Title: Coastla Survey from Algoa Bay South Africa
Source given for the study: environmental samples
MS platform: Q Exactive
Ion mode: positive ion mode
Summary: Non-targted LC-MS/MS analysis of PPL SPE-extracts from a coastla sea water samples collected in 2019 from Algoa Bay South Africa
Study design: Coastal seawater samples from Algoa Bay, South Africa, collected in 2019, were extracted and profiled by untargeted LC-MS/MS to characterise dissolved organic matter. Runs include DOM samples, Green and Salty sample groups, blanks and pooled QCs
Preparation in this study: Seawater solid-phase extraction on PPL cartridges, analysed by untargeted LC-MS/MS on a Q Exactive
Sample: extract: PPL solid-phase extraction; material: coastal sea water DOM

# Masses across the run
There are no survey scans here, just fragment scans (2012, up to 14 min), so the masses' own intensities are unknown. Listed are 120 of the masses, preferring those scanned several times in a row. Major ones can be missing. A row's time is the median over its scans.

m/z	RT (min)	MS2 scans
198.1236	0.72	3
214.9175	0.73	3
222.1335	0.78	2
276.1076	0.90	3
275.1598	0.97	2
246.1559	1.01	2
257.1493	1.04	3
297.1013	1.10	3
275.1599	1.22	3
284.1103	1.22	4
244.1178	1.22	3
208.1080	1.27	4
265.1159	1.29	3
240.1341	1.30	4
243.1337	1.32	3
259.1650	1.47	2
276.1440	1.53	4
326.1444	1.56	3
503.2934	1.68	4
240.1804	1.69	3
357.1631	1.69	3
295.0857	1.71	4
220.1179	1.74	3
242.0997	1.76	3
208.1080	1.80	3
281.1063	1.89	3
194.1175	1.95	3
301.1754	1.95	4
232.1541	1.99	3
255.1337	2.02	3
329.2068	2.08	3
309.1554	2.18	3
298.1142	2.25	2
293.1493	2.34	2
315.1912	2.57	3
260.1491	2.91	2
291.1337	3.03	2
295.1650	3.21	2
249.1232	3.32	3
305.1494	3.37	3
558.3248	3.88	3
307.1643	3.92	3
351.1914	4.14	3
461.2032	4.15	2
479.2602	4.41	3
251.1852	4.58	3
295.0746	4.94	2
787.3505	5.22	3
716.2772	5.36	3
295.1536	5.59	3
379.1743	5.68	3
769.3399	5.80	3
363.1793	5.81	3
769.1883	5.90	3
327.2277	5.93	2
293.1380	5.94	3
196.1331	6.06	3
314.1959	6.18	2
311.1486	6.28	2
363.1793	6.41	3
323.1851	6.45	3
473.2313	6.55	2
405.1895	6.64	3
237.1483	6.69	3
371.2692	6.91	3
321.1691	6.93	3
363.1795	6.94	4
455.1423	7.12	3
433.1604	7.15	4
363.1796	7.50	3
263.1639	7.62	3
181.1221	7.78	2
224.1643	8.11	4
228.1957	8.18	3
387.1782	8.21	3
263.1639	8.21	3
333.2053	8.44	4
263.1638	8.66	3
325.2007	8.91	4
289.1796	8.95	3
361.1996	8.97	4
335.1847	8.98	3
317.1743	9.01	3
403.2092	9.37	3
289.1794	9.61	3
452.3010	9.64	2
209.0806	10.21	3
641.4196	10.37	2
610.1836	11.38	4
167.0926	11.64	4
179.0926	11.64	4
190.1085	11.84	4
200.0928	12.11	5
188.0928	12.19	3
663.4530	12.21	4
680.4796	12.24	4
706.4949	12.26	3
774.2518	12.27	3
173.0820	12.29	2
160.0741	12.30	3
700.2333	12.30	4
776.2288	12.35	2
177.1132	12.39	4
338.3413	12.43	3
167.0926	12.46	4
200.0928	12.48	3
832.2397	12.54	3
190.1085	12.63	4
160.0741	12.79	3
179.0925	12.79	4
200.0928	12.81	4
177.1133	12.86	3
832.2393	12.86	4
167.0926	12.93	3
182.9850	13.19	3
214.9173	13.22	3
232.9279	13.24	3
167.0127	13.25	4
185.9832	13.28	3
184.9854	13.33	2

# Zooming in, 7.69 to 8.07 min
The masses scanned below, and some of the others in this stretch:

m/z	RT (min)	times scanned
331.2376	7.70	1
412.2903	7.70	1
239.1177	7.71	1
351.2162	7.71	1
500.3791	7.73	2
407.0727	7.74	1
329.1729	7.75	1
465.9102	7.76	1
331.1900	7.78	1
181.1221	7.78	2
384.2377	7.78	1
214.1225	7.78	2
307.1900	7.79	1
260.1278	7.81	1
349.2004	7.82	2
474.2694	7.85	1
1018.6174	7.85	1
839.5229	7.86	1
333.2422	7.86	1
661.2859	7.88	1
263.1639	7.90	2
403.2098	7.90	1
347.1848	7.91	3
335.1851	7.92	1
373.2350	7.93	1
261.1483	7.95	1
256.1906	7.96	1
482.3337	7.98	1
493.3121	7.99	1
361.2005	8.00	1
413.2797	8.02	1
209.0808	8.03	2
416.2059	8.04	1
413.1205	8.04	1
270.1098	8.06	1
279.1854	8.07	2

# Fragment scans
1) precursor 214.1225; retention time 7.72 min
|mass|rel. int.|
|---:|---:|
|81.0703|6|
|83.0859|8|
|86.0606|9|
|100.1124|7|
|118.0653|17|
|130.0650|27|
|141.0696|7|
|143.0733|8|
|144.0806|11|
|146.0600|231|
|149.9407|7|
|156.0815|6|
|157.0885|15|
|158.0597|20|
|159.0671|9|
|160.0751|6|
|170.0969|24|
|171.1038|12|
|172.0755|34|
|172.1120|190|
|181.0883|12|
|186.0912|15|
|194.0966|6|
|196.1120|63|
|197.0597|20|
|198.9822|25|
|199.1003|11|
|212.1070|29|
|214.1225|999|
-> The ion is C14H16NO+. (p = 0.99).
Annotated peaks: 214.1225 = C14H16NO+ precursor; 196.1120 = C14H14N+ (loss of H2O); 186.0912 = C12H12NO+ (loss of C2H4); 172.1120 = C12H14N+ (loss of C2H2O); 172.0755 = C11H10NO+ (loss of C3H6); 170.0969 = C12H12N+ (loss of C2H4O); 158.0597 = C10H8NO+ (loss of C4H8); 146.0600 = C9H8NO+ (loss of C5H8); 144.0806 = C10H10N+ (loss of C4H6O); 130.0650 = C9H8N+ (loss of C5H8O); 118.0653 = C8H8N+ (loss of C6H8O)

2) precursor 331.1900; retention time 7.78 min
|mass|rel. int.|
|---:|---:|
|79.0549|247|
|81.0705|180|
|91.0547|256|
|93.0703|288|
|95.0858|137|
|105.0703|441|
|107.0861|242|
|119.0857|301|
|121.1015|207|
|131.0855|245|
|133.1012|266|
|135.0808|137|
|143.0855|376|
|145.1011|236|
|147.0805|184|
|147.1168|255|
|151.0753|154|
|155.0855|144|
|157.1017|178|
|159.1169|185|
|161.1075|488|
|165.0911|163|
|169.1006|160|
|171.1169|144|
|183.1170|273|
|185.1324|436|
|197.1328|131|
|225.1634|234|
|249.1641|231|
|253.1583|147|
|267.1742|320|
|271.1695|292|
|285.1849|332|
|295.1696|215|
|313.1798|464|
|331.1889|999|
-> Losses from the precursor: H2O to 313.1798, CH2O2 to 285.1849, CH2O2 + H2O to 267.1742, C6H10O4 to 185.1324. By mass alone: 171.1169 C13H15+, 161.1075 C10H13N2+, 159.1169 C12H15+, 157.1017 C12H13+, 155.0855 C12H11+, 147.1168 C11H15+, 145.1011 C11H13+, 143.0855 C11H11+, 135.0808 C9H11O+, 133.1012 C10H13+, 131.0855 C10H11+, 121.1015 C9H13+, 119.0857 C9H11+, 107.0861 C8H11+, 105.0703 C8H9+, 95.0858 C7H11+, 93.0703 C7H9+, 91.0547 C7H7+, 81.0705 C6H9+, 79.0549 C6H7+. Possible markers: 91.0547 (benzyl or tropylium).

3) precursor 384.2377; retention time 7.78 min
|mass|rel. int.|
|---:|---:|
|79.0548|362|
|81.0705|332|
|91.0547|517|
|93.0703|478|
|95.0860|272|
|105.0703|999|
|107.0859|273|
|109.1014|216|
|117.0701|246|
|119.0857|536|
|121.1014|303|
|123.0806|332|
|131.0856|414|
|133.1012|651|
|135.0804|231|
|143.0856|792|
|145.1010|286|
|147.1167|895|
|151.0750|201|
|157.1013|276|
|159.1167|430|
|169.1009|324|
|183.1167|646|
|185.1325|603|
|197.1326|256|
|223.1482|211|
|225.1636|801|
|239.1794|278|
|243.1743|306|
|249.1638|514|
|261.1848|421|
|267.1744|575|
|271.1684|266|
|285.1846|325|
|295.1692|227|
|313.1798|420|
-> C20H34NO6+; most likely C20H30O6 as [M+NH4]+. No structure assigned. (p = 0.98).
Annotated peaks: 313.1798 = C20H25O3+; 295.1692 = C20H23O2+; 285.1846 = C19H25O2+; 267.1744 = C19H23O+; 261.1848 = C17H25O2+; 249.1638 = C19H21+; 243.1743 = C17H23O+; 239.1794 = C18H23+; 225.1636 = C17H21+; 223.1482 = C17H19+; 197.1326 = C15H17+; 185.1325 = C14H17+; 183.1167 = C14H15+; 169.1009 = C13H13+; 159.1167 = C12H15+; 157.1013 = C12H13+; 151.0750 = C9H11O2+; 147.1167 = C11H15+; 145.1010 = C11H13+; 143.0856 = C11H11+; 135.0804 = C9H11O+; 133.1012 = C10H13+; 131.0856 = C10H11+; 123.0806 = C8H11O+; 121.1014 = C9H13+; 119.0857 = C9H11+; 117.0701 = C9H9+; 109.1014 = C8H13+; 107.0859 = C8H11+; 105.0703 = C8H9+; 95.0860 = C7H11+; 93.0703 = C7H9+; 91.0547 = C7H7+; 81.0705 = C6H9+; 79.0548 = C6H7+
Structure candidates for C20H30O6 [M+NH4]+, most likely first: CC1CCC2(C)C(CC(O)C(O)C23CO3)C1(C)CCC1=CC(O)OC1=O: 0.25; other: 0.75

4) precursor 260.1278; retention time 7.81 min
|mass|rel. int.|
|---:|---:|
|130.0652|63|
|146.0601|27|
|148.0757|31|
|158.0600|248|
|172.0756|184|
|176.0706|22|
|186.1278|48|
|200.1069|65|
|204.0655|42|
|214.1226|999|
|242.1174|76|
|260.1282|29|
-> C15H18NO3+; most likely C15H17NO3 as [M+H]+. No structure assigned. (p = 0.95).
Annotated peaks: 260.1282 = C15H18NO3+ precursor; 242.1174 = C15H16NO2+ (loss of H2O); 214.1226 = C14H16NO+ (loss of CH2O2); 204.0655 = C11H10NO3+ (loss of C4H8); 200.1069 = C13H14NO+ (loss of C2H4O2); 186.1278 = C13H16N+ (loss of C2H2O3); 172.0756 = C11H10NO+ (loss of C4H8O2); 158.0600 = C10H8NO+; 130.0652 = C9H8N+

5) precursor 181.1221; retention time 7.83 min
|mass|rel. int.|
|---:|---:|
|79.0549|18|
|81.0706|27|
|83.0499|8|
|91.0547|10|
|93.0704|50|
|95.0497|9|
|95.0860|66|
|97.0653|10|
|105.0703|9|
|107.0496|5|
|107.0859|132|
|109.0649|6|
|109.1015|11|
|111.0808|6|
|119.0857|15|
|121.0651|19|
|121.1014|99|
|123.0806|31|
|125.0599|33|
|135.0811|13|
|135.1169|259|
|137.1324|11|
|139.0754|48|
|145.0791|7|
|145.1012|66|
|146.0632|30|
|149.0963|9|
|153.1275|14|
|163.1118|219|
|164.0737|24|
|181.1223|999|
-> Neutral formula C11H16O2 ([M+H]+); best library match Dihydroactinidiolide, SMILES CC1(C)CCCC2(C)OC(=O)C=C12. (Organoheterocyclic compounds / Benzofurans).
Annotated peaks: 181.1223 = C11H17O2+ precursor; 163.1118 = C11H15O+ (loss of H2O); 153.1275 = C10H17O+ (loss of CO); 145.1012 = C11H13+ (loss of 2 H2O); 139.0754 = C8H11O2+ (loss of C3H6); 137.1324 = C10H17+ (loss of CO2); 135.1169 = C10H15+ (loss of CH2O2); 125.0599 = C7H9O2+ (loss of C4H8); 123.0806 = C8H11O+ (loss of C3H6O); 121.1014 = C9H13+ (loss of C2H4O2); 121.0651 = C8H9O+ (loss of C3H8O); 119.0857 = C9H11+ (loss of C2H6O2); 109.1015 = C8H13+ (loss of C3H4O2); 107.0859 = C8H11+ (loss of C3H6O2); 107.0496 = C7H7O+ (loss of C4H10O); 105.0703 = C8H9+ (loss of C3H8O2); 97.0653 = C6H9O+ (loss of C5H8O); 95.0860 = C7H11+ (loss of C4H6O2); 93.0704 = C7H9+ (loss of C4H8O2); 91.0547 = C7H7+ (loss of C4H10O2); 81.0706 = C6H9+; 79.0549 = C6H7+

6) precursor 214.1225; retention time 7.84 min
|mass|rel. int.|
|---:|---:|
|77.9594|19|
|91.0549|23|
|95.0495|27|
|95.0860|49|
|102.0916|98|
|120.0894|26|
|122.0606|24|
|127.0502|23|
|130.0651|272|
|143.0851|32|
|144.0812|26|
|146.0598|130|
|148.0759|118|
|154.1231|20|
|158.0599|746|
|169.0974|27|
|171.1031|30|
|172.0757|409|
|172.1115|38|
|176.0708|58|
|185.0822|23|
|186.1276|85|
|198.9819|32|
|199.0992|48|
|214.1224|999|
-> The ion is C14H16NO+. A better scan would help confirm this. (p = 0.97).
Annotated peaks: 214.1224 = C14H16NO+ precursor; 186.1276 = C13H16N+ (loss of CO); 172.1115 = C12H14N+ (loss of C2H2O); 172.0757 = C11H10NO+ (loss of C3H6); 158.0599 = C10H8NO+ (loss of C4H8); 148.0759 = C9H10NO+ (loss of C5H6); 146.0598 = C9H8NO+ (loss of C5H8); 143.0851 = C11H11+ (loss of C3H5NO); 130.0651 = C9H8N+ (loss of C5H8O); 95.0860 = C7H11+

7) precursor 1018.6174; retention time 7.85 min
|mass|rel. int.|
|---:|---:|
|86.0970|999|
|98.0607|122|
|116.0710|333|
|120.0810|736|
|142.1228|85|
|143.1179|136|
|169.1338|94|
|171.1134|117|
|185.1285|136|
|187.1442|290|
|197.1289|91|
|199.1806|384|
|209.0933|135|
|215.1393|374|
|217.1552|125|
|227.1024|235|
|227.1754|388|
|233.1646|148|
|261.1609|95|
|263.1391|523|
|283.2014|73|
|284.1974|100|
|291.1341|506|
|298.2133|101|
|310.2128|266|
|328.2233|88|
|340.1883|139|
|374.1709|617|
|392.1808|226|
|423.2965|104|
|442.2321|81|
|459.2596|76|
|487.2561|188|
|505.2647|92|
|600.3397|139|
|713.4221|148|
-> By mass alone: 171.1134 C8H15N2O2+, 169.1338 C9H17N2O+, 143.1179 C7H15N2O+, 142.1228 C8H16NO+, 120.0810 C8H10N+, 116.0710 C5H10NO2+, 98.0607 C5H8NO+, 86.0970 C5H12N+. Possible markers: 120.0810 (phenylalanine immonium), 86.0970 (leucine or isoleucine immonium).

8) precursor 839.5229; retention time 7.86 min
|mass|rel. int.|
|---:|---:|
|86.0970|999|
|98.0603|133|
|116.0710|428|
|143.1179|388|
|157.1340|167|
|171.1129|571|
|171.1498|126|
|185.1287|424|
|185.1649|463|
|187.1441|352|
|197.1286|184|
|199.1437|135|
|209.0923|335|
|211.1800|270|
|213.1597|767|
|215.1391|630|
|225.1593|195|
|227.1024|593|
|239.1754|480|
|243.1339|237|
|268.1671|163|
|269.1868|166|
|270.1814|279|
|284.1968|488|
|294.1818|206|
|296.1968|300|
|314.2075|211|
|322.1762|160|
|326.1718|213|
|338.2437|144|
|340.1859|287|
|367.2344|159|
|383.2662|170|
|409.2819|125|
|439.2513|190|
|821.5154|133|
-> Losses from the precursor: H2O to 821.5154. By mass alone: 171.1498 C9H19N2O+, 171.1129 C8H15N2O2+, 157.1340 C8H17N2O+, 143.1179 C7H15N2O+, 116.0710 C5H10NO2+, 98.0603 C5H8NO+, 86.0970 C5H12N+. Possible markers: 86.0970 (leucine or isoleucine immonium).

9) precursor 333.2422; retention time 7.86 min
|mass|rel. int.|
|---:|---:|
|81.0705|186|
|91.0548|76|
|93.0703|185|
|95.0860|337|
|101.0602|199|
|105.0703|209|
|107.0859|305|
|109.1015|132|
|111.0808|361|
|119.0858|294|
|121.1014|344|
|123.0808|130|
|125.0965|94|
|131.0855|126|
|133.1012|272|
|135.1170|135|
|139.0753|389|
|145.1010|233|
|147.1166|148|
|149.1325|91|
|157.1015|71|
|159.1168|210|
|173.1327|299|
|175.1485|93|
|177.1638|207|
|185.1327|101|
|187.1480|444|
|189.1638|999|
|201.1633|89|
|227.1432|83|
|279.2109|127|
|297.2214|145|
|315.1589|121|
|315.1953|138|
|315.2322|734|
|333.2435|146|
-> The ion is C21H33O3+. (p = 1.00).
Annotated peaks: 333.2435 = C21H33O3+ precursor; 315.2322 = C21H31O2+ (loss of H2O); 297.2214 = C21H29O+ (loss of 2 H2O); 279.2109 = C21H27+ (loss of 3 H2O); 201.1633 = C15H21+; 189.1638 = C14H21+; 187.1480 = C14H19+; 185.1327 = C14H17+; 177.1638 = C13H21+; 175.1485 = C13H19+; 173.1327 = C13H17+; 159.1168 = C12H15+; 157.1015 = C12H13+; 149.1325 = C11H17+; 147.1166 = C11H15+; 145.1010 = C11H13+; 139.0753 = C8H11O2+; 135.1170 = C10H15+; 133.1012 = C10H13+; 131.0855 = C10H11+; 125.0965 = C8H13O+; 123.0808 = C8H11O+; 121.1014 = C9H13+; 119.0858 = C9H11+; 111.0808 = C7H11O+; 109.1015 = C8H13+; 107.0859 = C8H11+; 105.0703 = C8H9+; 101.0602 = C5H9O2+; 95.0860 = C7H11+; 93.0703 = C7H9+; 91.0548 = C7H7+; 81.0705 = C6H9+
Structure candidates for C21H32O3 [M+H]+, most likely first: oxymetholone, CC12CC(=CO)C(=O)CC1CCC1C2CCC2(C)C1CCC2(C)O: 0.17; C=C1OCC(O)C1=CCC1C(=C)CCC2C(C)C(C)(O)CCC12C: 0.12; 5beta-dihydrodeoxycorticosterone, CC12CCC(=O)CC1CCC1C2CCC2(C)C(C(=O)CO)CCC12: 0.08; CC(=O)C12OC1CC1C3CCC4CC(O)CCC4(C)C3CCC12C: 0.03; Alfaxalone, CC(=O)C1CCC2C3CCC4CC(O)CCC4(C)C3C(=O)CC12C: 0.03; other: 0.57

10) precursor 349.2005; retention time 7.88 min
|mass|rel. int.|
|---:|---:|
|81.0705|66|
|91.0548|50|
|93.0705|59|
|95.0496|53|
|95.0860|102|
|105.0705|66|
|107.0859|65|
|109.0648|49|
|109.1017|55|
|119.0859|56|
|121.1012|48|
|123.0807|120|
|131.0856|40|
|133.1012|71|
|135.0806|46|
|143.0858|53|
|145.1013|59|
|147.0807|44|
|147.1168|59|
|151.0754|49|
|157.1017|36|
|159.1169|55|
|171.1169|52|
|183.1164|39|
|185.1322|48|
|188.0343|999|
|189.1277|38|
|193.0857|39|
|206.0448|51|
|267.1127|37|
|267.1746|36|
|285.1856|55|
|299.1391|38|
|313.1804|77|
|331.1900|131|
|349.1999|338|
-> The ion is C20H29O5+. Some main peaks are unassigned, so the spectrum may be mixed.

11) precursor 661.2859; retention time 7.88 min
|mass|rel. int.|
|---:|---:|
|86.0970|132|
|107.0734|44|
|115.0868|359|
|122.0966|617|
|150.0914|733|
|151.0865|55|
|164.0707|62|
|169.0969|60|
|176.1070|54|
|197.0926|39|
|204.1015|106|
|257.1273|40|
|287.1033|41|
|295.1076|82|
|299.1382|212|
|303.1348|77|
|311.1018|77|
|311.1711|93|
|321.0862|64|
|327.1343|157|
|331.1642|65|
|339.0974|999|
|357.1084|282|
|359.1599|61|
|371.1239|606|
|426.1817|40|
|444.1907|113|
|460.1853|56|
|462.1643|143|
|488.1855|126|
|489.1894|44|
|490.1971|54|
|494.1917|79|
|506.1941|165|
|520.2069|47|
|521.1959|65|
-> By mass alone: 151.0865 C8H11N2O+, 150.0914 C9H12NO+, 122.0966 C8H12N+, 115.0868 C5H11N2O+, 86.0970 C5H12N+. Ranked ion formulas (unconfirmed): C35H41N4O9+ 0.26.

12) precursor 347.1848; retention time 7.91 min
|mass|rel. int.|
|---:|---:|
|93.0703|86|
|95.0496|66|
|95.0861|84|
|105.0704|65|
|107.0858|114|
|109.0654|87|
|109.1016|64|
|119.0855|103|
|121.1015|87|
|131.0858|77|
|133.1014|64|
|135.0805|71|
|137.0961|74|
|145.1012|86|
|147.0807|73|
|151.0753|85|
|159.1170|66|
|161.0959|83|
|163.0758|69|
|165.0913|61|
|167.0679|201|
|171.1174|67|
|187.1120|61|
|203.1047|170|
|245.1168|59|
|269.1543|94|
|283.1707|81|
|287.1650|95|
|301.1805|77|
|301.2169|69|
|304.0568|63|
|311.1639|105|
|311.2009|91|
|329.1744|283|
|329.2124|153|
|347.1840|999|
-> Losses from the precursor: H2O to 329.1744, 2 H2O to 311.1639, C2H4O2 to 287.1650, CH2O2 + H2O to 283.1707. By mass alone: 171.1174 C13H15+, 159.1170 C12H15+, 145.1012 C11H13+, 137.0961 C9H13O+, 135.0805 C9H11O+, 133.1014 C10H13+, 131.0858 C10H11+, 121.1015 C9H13+, 119.0855 C9H11+, 109.1016 C8H13+, 109.0654 C7H9O+, 107.0858 C8H11+, 105.0704 C8H9+, 95.0861 C7H11+, 95.0496 C6H7O+, 93.0703 C7H9+.

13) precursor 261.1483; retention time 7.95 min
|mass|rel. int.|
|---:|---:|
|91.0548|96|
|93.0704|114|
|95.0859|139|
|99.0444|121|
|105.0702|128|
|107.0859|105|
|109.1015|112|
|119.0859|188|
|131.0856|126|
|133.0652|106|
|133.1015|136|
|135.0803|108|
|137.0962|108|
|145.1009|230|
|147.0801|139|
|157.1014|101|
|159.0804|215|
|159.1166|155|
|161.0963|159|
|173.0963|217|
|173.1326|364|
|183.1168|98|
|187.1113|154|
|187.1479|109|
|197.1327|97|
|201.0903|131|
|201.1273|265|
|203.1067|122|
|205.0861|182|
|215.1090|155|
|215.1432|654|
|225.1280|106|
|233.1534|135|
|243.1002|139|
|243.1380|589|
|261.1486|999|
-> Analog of parthenolide (C=C1C(=O)OC2C1CCC(C)=CCCC1(C)OC21); mass difference +12.0000, +C. So [M+H]+ of C16H20O3. The link is tentative.
Annotated peaks: 261.1486 = C16H21O3+ precursor; 243.1380 = C16H19O2+ (loss of H2O); 225.1280 = C16H17O+ (loss of 2 H2O); 215.1432 = C15H19O+ (loss of CH2O2); 203.1067 = C13H15O2+ (loss of C3H6O); 201.1273 = C14H17O+ (loss of C2H4O2); 197.1327 = C15H17+ (loss of CH2O2 + H2O); 187.1479 = C14H19+ (loss of C2H2O3); 187.1113 = C13H15O+ (loss of C3H6O2); 183.1168 = C14H15+ (loss of C2H6O3); 173.1326 = C13H17+ (loss of C3H4O3); 173.0963 = C12H13O+ (loss of C4H8O2); 161.0963 = C11H13O+; 159.1166 = C12H15+; 159.0804 = C11H11O+; 157.1014 = C12H13+; 147.0801 = C10H11O+; 145.1009 = C11H13+; 135.0803 = C9H11O+; 133.1015 = C10H13+; 133.0652 = C9H9O+; 131.0856 = C10H11+; 119.0859 = C9H11+; 109.1015 = C8H13+; 107.0859 = C8H11+; 105.0702 = C8H9+; 95.0859 = C7H11+; 93.0704 = C7H9+; 91.0548 = C7H7+

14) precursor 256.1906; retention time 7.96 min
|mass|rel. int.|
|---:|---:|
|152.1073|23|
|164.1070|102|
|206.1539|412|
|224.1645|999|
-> C14H26NO3+; most likely C14H25NO3 as [M+H]+. No structure assigned. (p = 0.96).
Annotated peaks: 224.1645 = C13H22NO2+ (loss of CH4O); 206.1539 = C13H20NO+

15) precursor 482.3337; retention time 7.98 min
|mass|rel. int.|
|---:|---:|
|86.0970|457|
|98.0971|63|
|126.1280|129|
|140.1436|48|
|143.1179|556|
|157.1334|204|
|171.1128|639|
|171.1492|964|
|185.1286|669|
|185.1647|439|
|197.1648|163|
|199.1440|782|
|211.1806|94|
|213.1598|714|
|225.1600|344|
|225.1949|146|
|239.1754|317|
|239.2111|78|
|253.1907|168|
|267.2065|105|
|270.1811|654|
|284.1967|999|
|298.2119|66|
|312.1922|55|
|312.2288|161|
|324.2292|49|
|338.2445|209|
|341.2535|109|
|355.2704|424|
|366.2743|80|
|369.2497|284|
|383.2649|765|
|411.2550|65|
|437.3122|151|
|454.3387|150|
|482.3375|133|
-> C24H44N5O5+; most likely C24H43N5O5 as [M+H]+. No structure assigned. (p = 0.99). Likely class: Carboxylic acids and derivatives.
Annotated peaks: 482.3375 = C24H44N5O5+ precursor; 454.3387 = C23H44N5O4+ (loss of CO); 437.3122 = C23H41N4O4+ (loss of CH3NO); 383.2649 = C19H35N4O4+ (loss of C5H9NO); 369.2497 = C18H33N4O4+; 355.2704 = C18H35N4O3+; 338.2445 = C18H32N3O3+; 324.2292 = C17H30N3O3+; 312.2288 = C16H30N3O3+; 312.1922 = C15H26N3O4+; 284.1967 = C14H26N3O3+; 270.1811 = C13H24N3O3+; 267.2065 = C15H27N2O2+; 239.1754 = C13H23N2O2+; 225.1600 = C12H21N2O2+; 213.1598 = C11H21N2O2+; 211.1806 = C12H23N2O+; 199.1440 = C10H19N2O2+; 197.1648 = C11H21N2O+; 185.1647 = C10H21N2O+; 185.1286 = C9H17N2O2+; 171.1492 = C9H19N2O+; 171.1128 = C8H15N2O2+; 157.1334 = C8H17N2O+; 143.1179 = C7H15N2O+; 140.1436 = C9H18N+; 126.1280 = C8H16N+; 98.0971 = C6H12N+; 86.0970 = C5H12N+

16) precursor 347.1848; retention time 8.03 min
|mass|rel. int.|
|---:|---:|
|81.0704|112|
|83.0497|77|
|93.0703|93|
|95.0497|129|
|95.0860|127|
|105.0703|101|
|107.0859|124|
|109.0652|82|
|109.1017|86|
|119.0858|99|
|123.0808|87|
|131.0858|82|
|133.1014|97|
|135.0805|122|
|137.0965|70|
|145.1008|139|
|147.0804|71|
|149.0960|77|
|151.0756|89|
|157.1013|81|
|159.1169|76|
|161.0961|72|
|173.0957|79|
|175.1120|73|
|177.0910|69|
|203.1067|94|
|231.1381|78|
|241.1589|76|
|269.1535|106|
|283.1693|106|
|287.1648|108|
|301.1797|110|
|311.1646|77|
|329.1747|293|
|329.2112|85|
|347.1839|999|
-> Losses from the precursor: H2O to 329.1747, CH2O2 to 301.1797, C2H4O2 to 287.1648, CH2O2 + H2O to 283.1693. By mass alone: 161.0961 C11H13O+, 159.1169 C12H15+, 157.1013 C12H13+, 149.0960 C10H13O+, 137.0965 C9H13O+, 135.0805 C9H11O+, 133.1014 C10H13+, 131.0858 C10H11+, 123.0808 C8H11O+, 119.0858 C9H11+, 109.1017 C8H13+, 109.0652 C7H9O+, 107.0859 C8H11+, 105.0703 C8H9+, 95.0860 C7H11+, 95.0497 C6H7O+, 93.0703 C7H9+, 83.0497 C5H7O+, 81.0704 C6H9+.

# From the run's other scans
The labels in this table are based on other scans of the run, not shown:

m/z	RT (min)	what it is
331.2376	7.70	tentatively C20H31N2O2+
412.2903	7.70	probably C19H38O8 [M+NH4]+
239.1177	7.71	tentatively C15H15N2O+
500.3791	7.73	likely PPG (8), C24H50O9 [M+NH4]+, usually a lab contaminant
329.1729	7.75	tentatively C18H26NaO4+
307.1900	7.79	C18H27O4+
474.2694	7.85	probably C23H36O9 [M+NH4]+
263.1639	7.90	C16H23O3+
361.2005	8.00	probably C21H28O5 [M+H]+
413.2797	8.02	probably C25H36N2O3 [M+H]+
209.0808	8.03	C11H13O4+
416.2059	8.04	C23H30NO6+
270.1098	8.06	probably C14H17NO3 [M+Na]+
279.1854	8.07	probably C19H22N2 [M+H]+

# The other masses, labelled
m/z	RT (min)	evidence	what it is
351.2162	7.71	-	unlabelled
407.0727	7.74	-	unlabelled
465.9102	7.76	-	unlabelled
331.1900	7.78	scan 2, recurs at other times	unlabelled (perhaps background, or a peak's tail)
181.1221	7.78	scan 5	putatively Dihydroactinidiolide, C11H16O2 [M+H]+
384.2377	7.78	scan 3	probably C20H30O6 [M+NH4]+
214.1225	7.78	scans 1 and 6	C14H16NO+
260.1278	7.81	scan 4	probably C15H17NO3 [M+H]+
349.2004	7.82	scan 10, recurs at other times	probably C20H29O5+ (the spectrum may be mixed) (perhaps background, or a peak's tail)
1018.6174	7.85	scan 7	unlabelled
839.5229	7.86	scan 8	unlabelled
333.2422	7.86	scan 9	C21H33O3+
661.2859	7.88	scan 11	unlabelled
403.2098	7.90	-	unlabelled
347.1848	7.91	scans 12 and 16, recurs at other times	unlabelled (perhaps background, or a peak's tail)
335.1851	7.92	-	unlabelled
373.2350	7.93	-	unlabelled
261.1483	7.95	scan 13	probably C16H20O3 [M+H]+
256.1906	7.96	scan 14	probably C14H25NO3 [M+H]+
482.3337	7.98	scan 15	probably C24H43N5O5 [M+H]+
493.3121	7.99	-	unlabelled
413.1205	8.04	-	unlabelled